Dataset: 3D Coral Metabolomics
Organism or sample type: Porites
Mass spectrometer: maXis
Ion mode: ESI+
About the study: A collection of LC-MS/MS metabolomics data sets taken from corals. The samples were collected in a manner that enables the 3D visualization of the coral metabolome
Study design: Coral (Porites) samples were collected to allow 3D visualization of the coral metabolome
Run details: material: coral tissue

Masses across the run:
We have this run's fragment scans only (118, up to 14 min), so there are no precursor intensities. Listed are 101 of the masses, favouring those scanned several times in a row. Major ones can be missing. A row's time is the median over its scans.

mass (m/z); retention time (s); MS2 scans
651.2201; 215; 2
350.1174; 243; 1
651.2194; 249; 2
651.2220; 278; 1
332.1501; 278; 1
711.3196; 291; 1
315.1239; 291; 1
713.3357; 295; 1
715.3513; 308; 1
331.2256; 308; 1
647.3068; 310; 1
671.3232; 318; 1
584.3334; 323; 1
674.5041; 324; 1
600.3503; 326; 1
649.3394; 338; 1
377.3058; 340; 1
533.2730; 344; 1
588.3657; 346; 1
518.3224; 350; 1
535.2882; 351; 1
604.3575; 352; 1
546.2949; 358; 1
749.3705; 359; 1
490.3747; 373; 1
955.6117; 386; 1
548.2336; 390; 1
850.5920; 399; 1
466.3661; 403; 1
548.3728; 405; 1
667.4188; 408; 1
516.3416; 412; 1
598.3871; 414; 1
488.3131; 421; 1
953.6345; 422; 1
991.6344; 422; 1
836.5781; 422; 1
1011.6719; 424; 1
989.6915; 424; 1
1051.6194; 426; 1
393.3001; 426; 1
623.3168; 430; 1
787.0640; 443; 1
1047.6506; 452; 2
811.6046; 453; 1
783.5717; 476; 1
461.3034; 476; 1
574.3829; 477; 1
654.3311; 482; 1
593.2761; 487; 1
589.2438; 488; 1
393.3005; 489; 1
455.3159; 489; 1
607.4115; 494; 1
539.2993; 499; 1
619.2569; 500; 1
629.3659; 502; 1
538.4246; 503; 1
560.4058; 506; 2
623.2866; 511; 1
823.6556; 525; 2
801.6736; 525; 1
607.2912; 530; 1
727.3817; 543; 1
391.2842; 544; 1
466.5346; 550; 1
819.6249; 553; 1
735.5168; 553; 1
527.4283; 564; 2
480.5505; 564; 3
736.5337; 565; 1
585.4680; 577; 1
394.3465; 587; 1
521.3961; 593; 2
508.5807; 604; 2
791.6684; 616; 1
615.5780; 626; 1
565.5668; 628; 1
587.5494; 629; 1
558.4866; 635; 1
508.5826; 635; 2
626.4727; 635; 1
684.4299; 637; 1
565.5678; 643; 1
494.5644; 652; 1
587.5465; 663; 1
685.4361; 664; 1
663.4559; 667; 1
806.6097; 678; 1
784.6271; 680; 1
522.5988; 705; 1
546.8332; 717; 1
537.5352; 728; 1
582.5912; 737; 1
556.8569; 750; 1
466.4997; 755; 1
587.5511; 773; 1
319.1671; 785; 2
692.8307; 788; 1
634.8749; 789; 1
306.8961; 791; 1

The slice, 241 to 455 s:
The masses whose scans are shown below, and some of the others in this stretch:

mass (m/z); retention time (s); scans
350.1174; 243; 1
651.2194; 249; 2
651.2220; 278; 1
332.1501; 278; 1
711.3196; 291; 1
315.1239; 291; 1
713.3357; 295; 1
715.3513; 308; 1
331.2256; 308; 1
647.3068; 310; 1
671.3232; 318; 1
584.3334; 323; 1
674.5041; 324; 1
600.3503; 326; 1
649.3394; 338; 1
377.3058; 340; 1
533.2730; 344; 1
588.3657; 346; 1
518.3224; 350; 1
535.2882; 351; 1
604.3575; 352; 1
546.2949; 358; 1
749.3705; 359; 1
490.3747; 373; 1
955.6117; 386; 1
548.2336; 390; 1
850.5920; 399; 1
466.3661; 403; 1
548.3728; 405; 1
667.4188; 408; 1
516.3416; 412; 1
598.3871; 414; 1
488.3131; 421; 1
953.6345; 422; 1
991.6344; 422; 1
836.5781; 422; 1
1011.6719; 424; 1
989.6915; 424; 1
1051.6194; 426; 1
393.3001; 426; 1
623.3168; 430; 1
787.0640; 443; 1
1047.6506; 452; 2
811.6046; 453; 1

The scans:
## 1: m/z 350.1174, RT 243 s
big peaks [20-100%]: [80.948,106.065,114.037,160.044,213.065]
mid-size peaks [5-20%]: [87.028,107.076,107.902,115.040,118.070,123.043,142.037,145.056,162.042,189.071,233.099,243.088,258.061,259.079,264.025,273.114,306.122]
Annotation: Tentatively Ampicillin, CC1(C)SC2C(NC(=O)C(N)c3ccccc3)C(=O)N2C1C(=O)O or a related isomer (C16H19N3O4S, [M+H]+).
Assigned peaks:
259.079 C15H15O2S+ (CH5N3O2 lost)
233.099 C14H17OS+
213.065 C12H9N2O2+
160.044 C6H10NO2S+
118.070 C5H12NS+
114.037 C5H8NS+
106.065 C7H8N+

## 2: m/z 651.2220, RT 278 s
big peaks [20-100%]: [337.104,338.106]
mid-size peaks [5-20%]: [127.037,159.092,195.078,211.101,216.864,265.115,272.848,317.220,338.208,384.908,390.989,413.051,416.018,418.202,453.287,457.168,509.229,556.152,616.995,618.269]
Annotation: Ion formula probably C36H36NaO10+. This ion alone may not settle the call.
Assigned peaks:
457.168 C28H25O6+
195.078 C12H12NaO+
127.037 C4H8NaO3+

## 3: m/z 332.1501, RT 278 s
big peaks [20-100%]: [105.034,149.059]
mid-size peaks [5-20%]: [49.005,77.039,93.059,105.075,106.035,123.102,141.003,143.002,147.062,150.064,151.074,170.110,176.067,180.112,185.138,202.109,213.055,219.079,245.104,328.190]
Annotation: Ion formula probably C18H22NO5+.
Assigned peaks:
219.079 C16H11O+
213.055 C13H9O3+
151.074 C9H11O2+
149.059 C9H9O2+
105.034 C7H5O+
77.039 C6H5+

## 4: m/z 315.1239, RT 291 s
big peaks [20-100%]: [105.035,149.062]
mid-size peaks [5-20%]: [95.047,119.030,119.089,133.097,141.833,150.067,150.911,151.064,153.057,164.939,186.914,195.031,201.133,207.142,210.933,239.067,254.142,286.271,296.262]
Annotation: Ion formula probably C18H19O5+. Some main peaks are unassigned, so the spectrum may be mixed.

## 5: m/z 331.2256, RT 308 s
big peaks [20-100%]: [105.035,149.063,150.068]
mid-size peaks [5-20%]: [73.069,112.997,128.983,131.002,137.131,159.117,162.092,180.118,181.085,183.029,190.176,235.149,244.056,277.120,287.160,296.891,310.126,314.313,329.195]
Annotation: Ion formula probably C21H31O3+. Some main peaks are unassigned, so the spectrum may be mixed.

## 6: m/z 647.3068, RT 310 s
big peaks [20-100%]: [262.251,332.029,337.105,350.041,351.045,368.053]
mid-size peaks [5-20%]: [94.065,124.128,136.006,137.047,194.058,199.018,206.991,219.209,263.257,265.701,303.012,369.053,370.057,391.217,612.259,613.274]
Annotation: Fragments with one fitting formula: 94.065 C6H8N+. No formula scored well. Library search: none.

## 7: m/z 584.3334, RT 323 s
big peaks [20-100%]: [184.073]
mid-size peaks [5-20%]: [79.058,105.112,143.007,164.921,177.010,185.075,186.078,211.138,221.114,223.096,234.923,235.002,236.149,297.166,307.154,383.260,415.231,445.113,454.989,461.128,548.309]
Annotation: Ion formula probably C30H51NO8P+.
Assigned peaks:
307.154 C17H23O5+
236.149 C10H22NO5+
223.096 C12H15O4+
184.073 C5H15NO4P+

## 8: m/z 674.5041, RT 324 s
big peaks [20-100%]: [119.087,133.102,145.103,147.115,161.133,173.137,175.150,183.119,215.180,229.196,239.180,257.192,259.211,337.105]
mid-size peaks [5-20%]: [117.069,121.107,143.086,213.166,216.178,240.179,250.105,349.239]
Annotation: Fragments with one fitting formula: 161.133 C12H17+, 143.086 C11H11+, 133.102 C10H13+, 119.087 C9H11+. No formula scored well. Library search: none.

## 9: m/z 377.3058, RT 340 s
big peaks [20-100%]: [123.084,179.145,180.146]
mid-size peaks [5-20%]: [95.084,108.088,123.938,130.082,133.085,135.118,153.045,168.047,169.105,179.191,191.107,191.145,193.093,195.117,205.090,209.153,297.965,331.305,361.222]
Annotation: Ion formula probably C24H41O3+. Some main peaks are unassigned, so the spectrum may be mixed.

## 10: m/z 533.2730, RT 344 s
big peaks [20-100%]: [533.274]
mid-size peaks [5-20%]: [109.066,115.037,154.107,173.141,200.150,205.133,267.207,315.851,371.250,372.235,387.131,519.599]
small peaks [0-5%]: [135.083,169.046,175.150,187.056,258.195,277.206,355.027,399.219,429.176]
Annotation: Ion formula probably C27H42NaO9+. This scan alone may not settle the call.

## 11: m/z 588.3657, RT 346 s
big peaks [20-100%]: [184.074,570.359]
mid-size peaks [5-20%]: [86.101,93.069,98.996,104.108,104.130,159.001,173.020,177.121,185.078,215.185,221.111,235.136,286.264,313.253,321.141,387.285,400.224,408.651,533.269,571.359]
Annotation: Probably PC 22:3, C30H54NO8P, as [M+H]+.
Assigned peaks:
570.359 C30H53NO7P+ (H2O lost)
400.224 C20H35NO5P+
313.253 C22H33O+
184.074 C5H15NO4P+
173.020 C3H10O6P+
104.108 C5H14NO+
93.069 C7H9+

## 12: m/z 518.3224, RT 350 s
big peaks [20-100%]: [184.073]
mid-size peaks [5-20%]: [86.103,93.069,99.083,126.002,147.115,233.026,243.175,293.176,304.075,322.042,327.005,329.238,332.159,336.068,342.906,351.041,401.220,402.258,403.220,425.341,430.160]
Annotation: Ion formula probably C26H49NO7P+. This scan alone may not settle the call.

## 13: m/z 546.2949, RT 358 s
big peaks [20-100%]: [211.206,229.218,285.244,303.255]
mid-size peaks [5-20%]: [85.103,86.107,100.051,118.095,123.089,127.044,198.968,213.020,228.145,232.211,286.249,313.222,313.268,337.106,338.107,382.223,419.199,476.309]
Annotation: A weak lead: SQMG 14:0, C23H44O11S, [M+NH4]+.
Assigned peaks:
303.255 C17H35O4+
285.244 C17H33O3+
232.211 C13H30NS+
211.206 C14H27O+

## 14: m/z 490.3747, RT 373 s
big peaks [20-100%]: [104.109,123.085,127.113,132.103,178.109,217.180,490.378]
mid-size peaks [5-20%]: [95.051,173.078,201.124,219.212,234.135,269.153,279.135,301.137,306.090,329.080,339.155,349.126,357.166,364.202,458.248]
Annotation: Ion formula probably C26H52NO7+. Some main peaks are unassigned, so the spectrum may be mixed.

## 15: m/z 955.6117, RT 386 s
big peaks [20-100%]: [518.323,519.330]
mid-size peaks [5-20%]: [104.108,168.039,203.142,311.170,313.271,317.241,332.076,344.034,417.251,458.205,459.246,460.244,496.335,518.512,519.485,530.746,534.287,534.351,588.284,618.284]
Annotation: Fragments with one fitting formula: 168.039 C6H6N3O3+, 104.108 C5H14NO+. No formula scored well. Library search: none.

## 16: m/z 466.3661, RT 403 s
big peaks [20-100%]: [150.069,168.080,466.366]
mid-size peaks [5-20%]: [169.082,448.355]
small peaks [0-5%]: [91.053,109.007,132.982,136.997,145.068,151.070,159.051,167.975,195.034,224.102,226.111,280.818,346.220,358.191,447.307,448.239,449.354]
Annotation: Ion formula probably C24H53NO5P+.

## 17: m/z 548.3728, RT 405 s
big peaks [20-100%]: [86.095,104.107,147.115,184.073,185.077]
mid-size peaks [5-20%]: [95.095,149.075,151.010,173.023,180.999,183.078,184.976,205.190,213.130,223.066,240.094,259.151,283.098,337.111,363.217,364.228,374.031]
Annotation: [M+H]+ of LPC 20:2, C28H54NO7P (rule-based lipid annotation).
Assigned peaks:
184.073 C5H15NO4P+
183.078 C6H16O4P+
104.107 C5H14NO+

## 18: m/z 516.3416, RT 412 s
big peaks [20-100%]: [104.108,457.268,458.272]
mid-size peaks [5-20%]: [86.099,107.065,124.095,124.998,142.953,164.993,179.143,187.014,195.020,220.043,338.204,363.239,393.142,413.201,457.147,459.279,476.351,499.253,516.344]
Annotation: Probably LPC O-17:1, C25H52NO6P, as [M+Na]+.
Assigned peaks:
516.344 C25H52NNaO6P+ (precursor)
457.268 C22H43NaO6P+ (C3H9N lost)
187.014 C5H9NaO4P+
179.143 C12H19O+

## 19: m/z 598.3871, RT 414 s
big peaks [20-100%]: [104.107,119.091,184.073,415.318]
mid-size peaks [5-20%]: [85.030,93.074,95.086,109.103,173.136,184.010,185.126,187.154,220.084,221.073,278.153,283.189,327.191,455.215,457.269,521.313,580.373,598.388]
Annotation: lysophosphatidylcholine; LPC 24:5; C32H56NO7P; [M+H]+.
Assigned peaks:
598.388 C32H57NO7P+ (precursor)
580.373 C32H55NO6P+ (H2O lost)
457.269 C24H42O6P+
415.318 C27H43O3+
327.191 C14H32O6P+
283.189 C16H27O4+
184.073 C5H15NO4P+
104.107 C5H14NO+
95.086 C7H11+
85.030 C4H5O2+

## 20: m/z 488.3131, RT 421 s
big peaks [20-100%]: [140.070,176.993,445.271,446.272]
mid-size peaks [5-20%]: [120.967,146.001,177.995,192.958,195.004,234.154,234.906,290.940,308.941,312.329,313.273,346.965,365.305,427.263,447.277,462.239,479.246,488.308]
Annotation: A weak lead: LPE 20:2, C25H48NO7P, [M+H-H2O]+.
Assigned peaks:
488.308 C25H47NO6P+ (precursor)
445.271 C23H42O6P+ (C2H5N lost)
427.263 C23H40O5P+ (C2H7NO lost)
365.305 C23H41O3+
313.273 C19H37O3+
312.329 C20H42NO+
195.004 C5H8O6P+
146.001 C4H5NO3P+
140.070 C7H10NO2+
120.967 C2H2O4P+

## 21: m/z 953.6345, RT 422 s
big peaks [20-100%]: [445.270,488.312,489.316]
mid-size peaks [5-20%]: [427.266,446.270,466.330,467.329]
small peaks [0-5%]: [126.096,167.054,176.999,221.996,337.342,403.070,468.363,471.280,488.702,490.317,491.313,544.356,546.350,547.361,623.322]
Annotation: Ion formula probably C46H96N2NaO12P2+.

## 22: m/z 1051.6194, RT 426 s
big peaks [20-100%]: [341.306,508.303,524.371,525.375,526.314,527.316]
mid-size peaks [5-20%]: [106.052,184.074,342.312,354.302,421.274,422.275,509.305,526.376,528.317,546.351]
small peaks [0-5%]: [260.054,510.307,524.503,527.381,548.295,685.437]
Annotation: Ion formula probably C48H97N2O18P2+. Some main peaks are unassigned, so the spectrum may be mixed.

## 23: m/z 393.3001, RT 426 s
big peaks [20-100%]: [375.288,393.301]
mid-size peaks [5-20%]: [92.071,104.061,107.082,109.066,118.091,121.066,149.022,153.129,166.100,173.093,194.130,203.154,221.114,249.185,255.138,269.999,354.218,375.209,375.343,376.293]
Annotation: Ion formula probably C24H41O4+.

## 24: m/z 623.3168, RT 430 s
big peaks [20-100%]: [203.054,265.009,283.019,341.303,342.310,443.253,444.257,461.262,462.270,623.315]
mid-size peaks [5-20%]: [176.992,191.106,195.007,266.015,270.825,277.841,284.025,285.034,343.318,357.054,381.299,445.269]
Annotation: A weak lead: LPI 18:0, C27H53O12P, [M+Na]+.
Assigned peaks:
623.315 C27H53NaO12P+ (precursor)
461.262 C21H43NaO7P+
443.253 C21H41NaO6P+
357.054 C9H19NaO11P+
341.303 C21H41O3+
191.106 C12H15O2+
176.992 C3H7NaO5P+

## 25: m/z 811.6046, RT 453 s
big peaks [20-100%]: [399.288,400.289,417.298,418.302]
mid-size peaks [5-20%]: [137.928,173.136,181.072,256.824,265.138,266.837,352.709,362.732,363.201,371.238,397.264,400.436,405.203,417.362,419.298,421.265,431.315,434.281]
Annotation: Ion formula probably C48H84NaO8+.
Assigned peaks:
181.072 C6H13O6+

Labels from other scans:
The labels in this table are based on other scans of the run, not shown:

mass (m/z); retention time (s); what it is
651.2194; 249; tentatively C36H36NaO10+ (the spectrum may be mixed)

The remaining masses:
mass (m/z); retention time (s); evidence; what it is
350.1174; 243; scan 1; tentatively Ampicillin or an isomer, C16H19N3O4S [M+H]+
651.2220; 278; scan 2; tentatively C36H36NaO10+
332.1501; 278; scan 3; tentatively C18H22NO5+
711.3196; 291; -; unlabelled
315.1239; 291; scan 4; tentatively C18H19O5+ (the spectrum may be mixed)
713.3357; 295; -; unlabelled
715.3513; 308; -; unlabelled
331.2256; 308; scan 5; tentatively C21H31O3+ (the spectrum may be mixed)
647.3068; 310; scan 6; unlabelled
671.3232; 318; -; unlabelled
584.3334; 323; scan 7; tentatively C30H51NO8P+
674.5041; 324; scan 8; unlabelled
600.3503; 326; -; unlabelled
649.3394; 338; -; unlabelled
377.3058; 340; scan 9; tentatively C24H41O3+ (the spectrum may be mixed)
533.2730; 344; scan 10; tentatively C27H42NaO9+
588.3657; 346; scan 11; likely PC 22:3, C30H54NO8P [M+H]+
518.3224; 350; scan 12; tentatively C26H49NO7P+
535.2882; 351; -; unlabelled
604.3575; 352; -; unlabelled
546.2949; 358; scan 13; tentatively SQMG 14:0, C23H44O11S [M+NH4]+
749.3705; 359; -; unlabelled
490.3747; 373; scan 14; tentatively C26H52NO7+ (the spectrum may be mixed)
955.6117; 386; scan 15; unlabelled
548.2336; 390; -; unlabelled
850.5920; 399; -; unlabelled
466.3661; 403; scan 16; tentatively C24H53NO5P+
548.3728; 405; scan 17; LPC 20:2, C28H54NO7P [M+H]+
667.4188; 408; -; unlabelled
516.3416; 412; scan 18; likely LPC O-17:1, C25H52NO6P [M+Na]+
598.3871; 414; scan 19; LPC 24:5, C32H56NO7P [M+H]+
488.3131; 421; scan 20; tentatively LPE 20:2, C25H48NO7P [M+H-H2O]+
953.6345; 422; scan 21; tentatively C46H96N2NaO12P2+
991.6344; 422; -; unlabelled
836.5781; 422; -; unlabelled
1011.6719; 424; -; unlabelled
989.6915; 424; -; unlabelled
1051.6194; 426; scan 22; tentatively C48H97N2O18P2+ (the spectrum may be mixed)
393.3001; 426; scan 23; tentatively C24H41O4+
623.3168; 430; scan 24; tentatively LPI 18:0, C27H53O12P [M+Na]+
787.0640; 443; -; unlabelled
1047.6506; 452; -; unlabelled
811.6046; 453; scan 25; tentatively C48H84NaO8+